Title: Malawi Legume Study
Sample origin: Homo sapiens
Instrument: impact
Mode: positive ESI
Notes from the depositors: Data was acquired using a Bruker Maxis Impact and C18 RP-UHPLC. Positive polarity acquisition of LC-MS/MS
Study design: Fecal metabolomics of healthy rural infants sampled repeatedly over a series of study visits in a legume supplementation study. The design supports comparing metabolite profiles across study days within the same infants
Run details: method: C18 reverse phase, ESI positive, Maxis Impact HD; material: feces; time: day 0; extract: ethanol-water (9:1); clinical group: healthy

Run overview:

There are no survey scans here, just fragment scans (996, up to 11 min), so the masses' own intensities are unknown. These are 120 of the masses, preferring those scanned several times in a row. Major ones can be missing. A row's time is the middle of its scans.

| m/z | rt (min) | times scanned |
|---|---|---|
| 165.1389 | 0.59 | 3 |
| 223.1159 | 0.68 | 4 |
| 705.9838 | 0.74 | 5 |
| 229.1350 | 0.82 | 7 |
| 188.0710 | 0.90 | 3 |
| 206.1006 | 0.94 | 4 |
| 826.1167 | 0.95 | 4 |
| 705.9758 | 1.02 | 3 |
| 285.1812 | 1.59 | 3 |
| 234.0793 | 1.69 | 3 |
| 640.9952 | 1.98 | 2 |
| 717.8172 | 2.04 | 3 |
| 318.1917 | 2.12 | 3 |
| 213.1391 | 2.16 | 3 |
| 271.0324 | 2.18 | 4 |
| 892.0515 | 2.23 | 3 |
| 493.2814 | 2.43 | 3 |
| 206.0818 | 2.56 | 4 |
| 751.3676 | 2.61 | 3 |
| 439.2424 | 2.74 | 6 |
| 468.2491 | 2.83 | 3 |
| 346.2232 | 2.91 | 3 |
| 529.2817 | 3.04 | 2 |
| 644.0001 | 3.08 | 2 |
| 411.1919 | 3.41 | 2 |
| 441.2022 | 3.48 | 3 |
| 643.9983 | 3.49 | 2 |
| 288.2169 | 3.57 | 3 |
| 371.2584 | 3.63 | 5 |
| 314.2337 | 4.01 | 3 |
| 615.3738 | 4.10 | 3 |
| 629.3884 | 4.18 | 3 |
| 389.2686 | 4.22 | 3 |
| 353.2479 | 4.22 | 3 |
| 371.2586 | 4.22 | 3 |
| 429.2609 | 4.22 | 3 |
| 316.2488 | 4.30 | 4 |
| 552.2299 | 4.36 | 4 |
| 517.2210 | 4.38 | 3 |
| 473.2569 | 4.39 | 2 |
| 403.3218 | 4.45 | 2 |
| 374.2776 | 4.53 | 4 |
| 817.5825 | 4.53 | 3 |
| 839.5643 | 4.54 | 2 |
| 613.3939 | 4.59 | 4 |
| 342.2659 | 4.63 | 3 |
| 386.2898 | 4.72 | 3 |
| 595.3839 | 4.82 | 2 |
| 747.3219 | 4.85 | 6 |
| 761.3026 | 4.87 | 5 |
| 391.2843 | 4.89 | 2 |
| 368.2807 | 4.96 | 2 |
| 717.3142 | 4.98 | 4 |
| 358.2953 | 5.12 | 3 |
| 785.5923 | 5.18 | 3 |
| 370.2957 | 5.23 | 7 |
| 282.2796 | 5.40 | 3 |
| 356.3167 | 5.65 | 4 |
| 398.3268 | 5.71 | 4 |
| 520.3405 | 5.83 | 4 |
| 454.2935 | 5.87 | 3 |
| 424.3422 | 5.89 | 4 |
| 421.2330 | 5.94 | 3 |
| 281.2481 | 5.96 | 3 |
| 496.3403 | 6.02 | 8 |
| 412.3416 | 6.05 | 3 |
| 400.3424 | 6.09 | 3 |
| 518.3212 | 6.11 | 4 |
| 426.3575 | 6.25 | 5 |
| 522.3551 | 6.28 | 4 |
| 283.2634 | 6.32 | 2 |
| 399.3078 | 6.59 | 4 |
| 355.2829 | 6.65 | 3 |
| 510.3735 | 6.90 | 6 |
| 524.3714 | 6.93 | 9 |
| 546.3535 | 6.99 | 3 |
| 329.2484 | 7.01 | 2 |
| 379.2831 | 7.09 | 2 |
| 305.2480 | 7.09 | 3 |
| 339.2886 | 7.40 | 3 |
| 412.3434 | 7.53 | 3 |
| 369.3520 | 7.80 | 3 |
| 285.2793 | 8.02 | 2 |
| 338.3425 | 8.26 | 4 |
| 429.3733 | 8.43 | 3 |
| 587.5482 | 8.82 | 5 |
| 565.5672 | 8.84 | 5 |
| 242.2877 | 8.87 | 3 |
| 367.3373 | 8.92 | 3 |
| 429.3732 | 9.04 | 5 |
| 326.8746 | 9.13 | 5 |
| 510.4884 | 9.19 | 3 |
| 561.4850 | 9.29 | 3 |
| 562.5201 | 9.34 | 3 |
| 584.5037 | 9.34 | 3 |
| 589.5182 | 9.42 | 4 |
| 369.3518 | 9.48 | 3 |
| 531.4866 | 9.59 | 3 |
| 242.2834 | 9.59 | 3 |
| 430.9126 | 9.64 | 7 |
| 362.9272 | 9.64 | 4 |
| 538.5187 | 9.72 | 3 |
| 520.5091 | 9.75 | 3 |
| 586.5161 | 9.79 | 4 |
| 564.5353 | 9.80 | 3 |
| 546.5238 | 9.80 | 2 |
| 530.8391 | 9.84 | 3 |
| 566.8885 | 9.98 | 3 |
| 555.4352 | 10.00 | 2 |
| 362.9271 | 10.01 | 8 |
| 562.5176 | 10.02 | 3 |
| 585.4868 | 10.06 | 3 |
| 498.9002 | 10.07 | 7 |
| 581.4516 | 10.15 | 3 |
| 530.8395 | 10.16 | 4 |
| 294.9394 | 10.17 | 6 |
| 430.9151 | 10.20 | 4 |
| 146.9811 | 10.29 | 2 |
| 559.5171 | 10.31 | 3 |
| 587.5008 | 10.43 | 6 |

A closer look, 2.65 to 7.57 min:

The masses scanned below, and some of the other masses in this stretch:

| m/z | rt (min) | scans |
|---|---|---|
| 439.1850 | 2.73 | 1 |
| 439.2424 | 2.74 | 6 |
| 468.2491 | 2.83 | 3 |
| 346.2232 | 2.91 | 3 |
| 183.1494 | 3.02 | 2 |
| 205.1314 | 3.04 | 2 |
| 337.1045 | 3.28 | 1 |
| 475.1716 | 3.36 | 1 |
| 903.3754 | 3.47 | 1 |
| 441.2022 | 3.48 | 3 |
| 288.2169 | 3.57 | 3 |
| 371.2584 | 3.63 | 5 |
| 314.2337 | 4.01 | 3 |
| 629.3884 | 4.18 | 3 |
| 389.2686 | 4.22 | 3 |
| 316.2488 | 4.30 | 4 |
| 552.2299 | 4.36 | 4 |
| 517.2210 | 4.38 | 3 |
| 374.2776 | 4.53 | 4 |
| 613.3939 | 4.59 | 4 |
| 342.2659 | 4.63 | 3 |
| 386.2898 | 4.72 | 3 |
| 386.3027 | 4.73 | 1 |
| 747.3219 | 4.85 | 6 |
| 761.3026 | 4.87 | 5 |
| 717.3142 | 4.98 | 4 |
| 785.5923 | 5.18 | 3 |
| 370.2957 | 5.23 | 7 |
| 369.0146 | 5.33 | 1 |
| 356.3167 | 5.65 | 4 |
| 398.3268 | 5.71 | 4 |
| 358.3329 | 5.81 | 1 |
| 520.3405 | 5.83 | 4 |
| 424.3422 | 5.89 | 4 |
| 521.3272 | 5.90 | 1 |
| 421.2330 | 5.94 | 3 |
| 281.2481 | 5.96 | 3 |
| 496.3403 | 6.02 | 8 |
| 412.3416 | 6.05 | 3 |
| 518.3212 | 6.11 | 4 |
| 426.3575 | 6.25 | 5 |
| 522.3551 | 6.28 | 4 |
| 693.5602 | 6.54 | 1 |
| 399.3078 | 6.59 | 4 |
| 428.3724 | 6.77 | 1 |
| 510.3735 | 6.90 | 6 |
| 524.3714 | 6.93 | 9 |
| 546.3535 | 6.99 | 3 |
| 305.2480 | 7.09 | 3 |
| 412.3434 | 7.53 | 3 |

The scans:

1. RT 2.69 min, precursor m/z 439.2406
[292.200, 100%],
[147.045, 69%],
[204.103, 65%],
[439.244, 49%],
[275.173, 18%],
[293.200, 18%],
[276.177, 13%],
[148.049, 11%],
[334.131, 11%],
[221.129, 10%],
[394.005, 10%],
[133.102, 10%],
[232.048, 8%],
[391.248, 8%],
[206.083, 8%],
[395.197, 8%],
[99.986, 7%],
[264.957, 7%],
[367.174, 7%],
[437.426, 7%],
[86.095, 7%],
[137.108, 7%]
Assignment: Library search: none. No formula scored well. Fragments with one fitting formula: 137.108 C8H13N2+, 133.102 C10H13+.

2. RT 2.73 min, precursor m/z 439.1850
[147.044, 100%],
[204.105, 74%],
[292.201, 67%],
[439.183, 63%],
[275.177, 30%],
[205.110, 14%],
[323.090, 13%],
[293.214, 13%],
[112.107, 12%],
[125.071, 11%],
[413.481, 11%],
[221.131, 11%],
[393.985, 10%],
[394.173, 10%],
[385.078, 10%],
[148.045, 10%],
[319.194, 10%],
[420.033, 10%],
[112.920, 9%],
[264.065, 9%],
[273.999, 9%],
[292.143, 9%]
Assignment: Best ion formula, uncertain: C24H27N2O6+. This scan alone may not settle the call.

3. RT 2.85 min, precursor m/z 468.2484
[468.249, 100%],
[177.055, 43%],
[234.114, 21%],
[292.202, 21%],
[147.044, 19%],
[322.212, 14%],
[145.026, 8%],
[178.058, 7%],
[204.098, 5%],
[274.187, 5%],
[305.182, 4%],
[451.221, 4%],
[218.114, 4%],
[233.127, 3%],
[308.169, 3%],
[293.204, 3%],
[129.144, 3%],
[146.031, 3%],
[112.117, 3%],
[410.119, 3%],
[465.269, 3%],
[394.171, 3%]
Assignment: [M+H]+ of C26H33N3O5; a weak lead is COc1cc(C=CC(=O)NCCCCNCCCNC(=O)C=Cc2ccc(O)cc2)ccc1O or something close to it.
Peak formulas, by exact mass:
- 147.044: C9H7O2+
- 177.055: C10H9O3+
- 204.098: C7H14N3O4+
- 218.114: C8H16N3O4+
- 233.127: C13H17N2O2+
- 234.114: C13H16NO3+
- 292.202: C16H26N3O2+
- 322.212: C17H28N3O3+
- 451.221: C26H31N2O5+
- 468.249: C26H34N3O5+ precursor
Ranked candidates for C26H33N3O5 [M+H]+:
- COc1cc(C=CC(=O)NCCCCNCCCNC(=O)C=Cc2ccc(O)cc2)ccc1O, p=4%
- COc1cc(C=CC(=O)NCCCN(CCCCN)C(=O)C=Cc2ccc(O)cc2)ccc1O, p=4%
- COc1cc(C=CC(=O)NCCCNCCCCNC(=O)C=Cc2ccc(O)cc2)ccc1O, p=3%
- COc1cc(C=CC(=O)N(CCCCN)CCCNC(=O)C=Cc2ccc(O)cc2)ccc1O, p=3%
- something else, p=86%

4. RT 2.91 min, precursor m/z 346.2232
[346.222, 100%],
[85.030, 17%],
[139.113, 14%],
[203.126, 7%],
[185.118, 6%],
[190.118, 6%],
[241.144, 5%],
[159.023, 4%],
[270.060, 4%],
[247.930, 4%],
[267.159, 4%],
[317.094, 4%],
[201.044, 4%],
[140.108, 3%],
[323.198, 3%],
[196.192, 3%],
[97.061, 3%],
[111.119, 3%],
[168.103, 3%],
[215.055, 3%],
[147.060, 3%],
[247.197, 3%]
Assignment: Best ion formula, uncertain: C17H32NO6+. This scan alone may not settle the call.

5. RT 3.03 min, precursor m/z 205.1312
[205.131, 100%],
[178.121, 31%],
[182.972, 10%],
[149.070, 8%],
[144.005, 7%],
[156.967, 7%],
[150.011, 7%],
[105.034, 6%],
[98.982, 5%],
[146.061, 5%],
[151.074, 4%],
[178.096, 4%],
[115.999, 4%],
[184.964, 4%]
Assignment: The ion is C10H18N2NaO+. This scan alone may not settle the call.

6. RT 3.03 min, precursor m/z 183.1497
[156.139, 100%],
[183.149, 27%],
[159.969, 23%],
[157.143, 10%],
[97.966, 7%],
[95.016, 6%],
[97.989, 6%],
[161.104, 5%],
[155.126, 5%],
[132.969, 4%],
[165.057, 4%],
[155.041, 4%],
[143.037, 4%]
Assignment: Likely formula C10H18N2O ([M+H]+, ion C10H19N2O+). This scan alone may not settle the call.
Peak formulas, by exact mass:
- 156.139: C9H18NO+
- 183.149: C10H19N2O+ precursor

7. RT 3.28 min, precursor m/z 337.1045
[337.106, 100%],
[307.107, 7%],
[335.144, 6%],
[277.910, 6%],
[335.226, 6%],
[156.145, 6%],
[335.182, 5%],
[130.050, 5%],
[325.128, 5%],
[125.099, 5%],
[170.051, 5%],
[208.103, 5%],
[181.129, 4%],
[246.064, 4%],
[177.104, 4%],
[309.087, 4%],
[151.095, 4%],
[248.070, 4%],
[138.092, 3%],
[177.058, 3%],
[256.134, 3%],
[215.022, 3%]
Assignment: Best ion formula, uncertain: C18H18NaO5+. This ion alone may not settle the call.

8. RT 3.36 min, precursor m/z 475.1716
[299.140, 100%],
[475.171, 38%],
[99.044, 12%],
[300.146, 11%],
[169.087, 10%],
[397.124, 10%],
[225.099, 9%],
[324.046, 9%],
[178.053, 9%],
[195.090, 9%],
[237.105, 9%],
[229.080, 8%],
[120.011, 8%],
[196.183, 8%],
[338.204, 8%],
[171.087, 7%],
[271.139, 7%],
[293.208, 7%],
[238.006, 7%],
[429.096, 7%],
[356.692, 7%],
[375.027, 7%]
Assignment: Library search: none. No formula scored well. Losses from the precursor: C6H6 to 397.124, C6H8O6 to 299.140. Fragments with one fitting formula: 171.087 C6H11N4O2+.

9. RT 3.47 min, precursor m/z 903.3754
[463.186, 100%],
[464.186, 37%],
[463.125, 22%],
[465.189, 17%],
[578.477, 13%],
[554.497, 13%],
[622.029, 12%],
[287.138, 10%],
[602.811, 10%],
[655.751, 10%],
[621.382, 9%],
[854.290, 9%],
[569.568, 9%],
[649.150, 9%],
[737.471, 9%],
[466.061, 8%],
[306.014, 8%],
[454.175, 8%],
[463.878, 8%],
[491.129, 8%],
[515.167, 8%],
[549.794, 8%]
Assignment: [2M+Na]+ of C24H28N2O6, probably Diferuloyl putrescine, COc1cc(C=CC(=O)NCCCCNC(=O)C=Cc2ccc(O)c(OC)c2)ccc1O. Class: Cinnamic acids and derivatives. This ion alone may not settle the call.

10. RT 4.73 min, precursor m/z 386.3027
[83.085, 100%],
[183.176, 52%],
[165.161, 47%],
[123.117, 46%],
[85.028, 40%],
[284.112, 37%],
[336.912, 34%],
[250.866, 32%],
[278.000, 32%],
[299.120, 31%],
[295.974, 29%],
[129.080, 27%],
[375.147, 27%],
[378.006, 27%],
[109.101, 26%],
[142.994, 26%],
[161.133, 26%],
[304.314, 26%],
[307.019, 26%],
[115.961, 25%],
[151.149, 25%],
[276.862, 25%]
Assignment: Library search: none. No formula scored well. Fragments with one fitting formula: 161.133 C12H17+, 151.149 C11H19+, 123.117 C9H15+, 109.101 C8H13+, 83.085 C6H11+.

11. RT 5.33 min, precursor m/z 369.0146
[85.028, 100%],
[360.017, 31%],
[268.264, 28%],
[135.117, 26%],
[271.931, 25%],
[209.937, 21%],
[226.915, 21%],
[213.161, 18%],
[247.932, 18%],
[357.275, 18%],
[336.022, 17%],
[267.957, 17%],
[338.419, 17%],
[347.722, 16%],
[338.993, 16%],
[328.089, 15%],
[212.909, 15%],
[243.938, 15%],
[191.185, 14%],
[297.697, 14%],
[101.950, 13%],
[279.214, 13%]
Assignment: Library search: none. No formula scored well. Fragments with one fitting formula: 135.117 C10H15+, 85.028 C4H5O2+.

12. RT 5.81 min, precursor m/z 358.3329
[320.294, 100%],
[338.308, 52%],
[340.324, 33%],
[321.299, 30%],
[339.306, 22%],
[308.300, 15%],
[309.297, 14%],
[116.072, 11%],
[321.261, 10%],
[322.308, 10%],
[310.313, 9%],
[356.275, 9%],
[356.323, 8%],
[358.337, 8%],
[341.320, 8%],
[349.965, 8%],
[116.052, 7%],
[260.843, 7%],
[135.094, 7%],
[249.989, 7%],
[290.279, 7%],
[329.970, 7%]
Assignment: Best ion formula, uncertain: C21H44NO3+.

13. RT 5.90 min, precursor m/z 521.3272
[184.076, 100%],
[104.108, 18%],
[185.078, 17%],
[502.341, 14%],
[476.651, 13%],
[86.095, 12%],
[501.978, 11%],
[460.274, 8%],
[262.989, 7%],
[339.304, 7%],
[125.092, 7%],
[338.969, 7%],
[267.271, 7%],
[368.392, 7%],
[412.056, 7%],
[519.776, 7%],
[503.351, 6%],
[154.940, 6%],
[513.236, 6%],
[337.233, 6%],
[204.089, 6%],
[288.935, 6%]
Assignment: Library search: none. No formula scored well. Fragments with one fitting formula: 86.095 C5H12N+.

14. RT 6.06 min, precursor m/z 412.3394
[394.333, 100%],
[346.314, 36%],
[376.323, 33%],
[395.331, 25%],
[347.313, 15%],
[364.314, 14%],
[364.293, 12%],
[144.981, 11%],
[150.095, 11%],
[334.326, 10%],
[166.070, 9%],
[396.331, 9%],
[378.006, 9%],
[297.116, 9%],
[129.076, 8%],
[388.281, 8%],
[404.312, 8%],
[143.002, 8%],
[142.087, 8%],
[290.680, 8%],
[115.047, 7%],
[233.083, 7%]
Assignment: Best ion formula, uncertain: C24H46NO4+. This scan alone may not settle the call.
Peak formulas, by exact mass:
- 142.087: C7H12NO2+
- 376.323: C24H42NO2+
- 394.333: C24H44NO3+

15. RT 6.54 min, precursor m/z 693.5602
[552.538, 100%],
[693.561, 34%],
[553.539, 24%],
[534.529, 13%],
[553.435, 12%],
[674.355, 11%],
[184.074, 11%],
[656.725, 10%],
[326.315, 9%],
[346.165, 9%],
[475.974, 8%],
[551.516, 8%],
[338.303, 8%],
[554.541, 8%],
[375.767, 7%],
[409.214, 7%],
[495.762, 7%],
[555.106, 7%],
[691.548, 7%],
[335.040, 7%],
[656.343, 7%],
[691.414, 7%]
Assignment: Best ion formula, uncertain: C37H78N2O7P+. This scan alone may not settle the call.
Peak formulas, by exact mass:
- 184.074: C5H15NO4P+
- 338.303: C21H40NO2+
- 551.516: C34H67N2O3+
- 552.538: C35H70NO3+
- 553.435: C28H62N2O6P+
- 693.561: C37H78N2O7P+ precursor

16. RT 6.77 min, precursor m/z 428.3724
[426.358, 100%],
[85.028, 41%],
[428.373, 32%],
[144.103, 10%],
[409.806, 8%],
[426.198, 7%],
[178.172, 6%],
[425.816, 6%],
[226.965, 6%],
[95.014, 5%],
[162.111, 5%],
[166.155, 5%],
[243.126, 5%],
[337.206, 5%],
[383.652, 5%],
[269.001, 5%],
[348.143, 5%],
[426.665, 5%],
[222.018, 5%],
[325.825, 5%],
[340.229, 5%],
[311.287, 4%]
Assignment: Best ion formula, uncertain: C25H50NO4+.

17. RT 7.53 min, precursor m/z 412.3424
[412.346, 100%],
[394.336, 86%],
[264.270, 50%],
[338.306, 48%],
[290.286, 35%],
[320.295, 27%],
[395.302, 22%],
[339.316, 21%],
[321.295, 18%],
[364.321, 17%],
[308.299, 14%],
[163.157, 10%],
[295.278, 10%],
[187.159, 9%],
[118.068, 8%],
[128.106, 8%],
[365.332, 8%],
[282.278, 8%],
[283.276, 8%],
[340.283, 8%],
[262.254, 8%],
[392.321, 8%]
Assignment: Best ion formula, uncertain: C24H46NO4+.
Peak formulas, by exact mass:
- 128.106: C7H14NO+
- 262.254: C18H32N+
- 264.270: C18H34N+
- 282.278: C18H36NO+
- 290.286: C20H36N+
- 320.295: C21H38NO+
- 338.306: C21H40NO2+
- 340.283: C20H38NO3+
- 364.321: C23H42NO2+
- 412.346: C24H46NO4+ precursor

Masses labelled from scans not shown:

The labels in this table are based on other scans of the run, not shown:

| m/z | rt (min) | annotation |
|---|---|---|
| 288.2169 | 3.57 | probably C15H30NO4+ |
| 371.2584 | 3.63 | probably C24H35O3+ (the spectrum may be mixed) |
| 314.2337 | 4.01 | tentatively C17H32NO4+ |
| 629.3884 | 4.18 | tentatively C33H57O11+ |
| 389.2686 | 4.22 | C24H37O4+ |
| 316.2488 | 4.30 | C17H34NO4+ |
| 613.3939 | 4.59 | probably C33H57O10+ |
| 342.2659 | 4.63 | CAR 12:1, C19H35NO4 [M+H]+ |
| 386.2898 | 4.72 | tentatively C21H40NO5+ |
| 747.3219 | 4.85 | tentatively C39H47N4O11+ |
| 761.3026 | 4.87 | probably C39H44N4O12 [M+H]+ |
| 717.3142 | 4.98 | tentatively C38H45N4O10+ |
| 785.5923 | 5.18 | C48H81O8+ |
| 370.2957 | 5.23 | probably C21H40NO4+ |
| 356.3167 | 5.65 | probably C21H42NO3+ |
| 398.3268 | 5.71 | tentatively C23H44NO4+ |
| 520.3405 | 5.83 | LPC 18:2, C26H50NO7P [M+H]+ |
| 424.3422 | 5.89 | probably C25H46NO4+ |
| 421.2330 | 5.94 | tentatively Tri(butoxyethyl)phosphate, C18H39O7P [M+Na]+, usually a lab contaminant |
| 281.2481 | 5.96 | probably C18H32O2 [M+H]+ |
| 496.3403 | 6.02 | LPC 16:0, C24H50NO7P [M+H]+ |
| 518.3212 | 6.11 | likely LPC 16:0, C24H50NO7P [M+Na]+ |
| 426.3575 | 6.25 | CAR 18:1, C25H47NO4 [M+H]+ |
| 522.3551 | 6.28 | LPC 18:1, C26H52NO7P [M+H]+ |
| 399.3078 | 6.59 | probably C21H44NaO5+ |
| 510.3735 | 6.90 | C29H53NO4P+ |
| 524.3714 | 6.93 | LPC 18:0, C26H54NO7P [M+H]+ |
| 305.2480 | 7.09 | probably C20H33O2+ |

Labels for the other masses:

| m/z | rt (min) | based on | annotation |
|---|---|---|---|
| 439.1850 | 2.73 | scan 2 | tentatively C24H27N2O6+ |
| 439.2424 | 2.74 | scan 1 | no label |
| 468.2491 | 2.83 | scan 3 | tentatively COc1cc(C=CC(=O)NCCCCNCCCNC(=O)C=Cc2ccc(O)cc2)ccc1O or an isomer, C26H33N3O5 [M+H]+ |
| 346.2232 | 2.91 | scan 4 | tentatively C17H32NO6+ |
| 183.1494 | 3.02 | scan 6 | probably C10H18N2O [M+H]+ |
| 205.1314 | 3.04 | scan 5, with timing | probably [M+Na]+ of the molecule that gives 183.1494 (C10H18N2O) |
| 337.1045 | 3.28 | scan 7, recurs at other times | tentatively C18H18NaO5+ (perhaps background, or a peak's tail) |
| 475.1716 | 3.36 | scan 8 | no label |
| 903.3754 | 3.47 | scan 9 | likely Diferuloyl putrescine, C24H28N2O6 [2M+Na]+ |
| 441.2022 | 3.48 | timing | probably [M+H]+ of the molecule that gives 903.3754 (likely Diferuloyl putrescine) |
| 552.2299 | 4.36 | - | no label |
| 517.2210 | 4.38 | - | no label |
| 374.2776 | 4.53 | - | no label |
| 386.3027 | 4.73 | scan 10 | no label |
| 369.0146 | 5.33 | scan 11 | no label |
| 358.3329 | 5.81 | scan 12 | tentatively C21H44NO3+ |
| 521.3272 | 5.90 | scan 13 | no label |
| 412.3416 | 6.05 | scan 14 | tentatively C24H46NO4+ |
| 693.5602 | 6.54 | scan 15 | tentatively C37H78N2O7P+ |
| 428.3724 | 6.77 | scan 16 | tentatively C25H50NO4+ |
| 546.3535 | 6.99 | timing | probably [M+Na]+ of the molecule that gives 524.3714 (LPC 18:0) |
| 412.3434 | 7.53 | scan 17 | tentatively C24H46NO4+ |

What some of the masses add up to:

- At 3.02 min, 2 masses probably come from one molecule, C10H18N2O: 183.1494 [M+H]+ and 205.1314 [M+Na]+.
- At 3.47 min, 2 masses probably come from one molecule, likely Diferuloyl putrescine (C24H28N2O6): 903.3754 [2M+Na]+ and 441.2022 [M+H]+.
- At 6.93 min, 2 masses probably come from one molecule, LPC 18:0 (C26H54NO7P): 524.3714 [M+H]+ and 546.3535 [M+Na]+.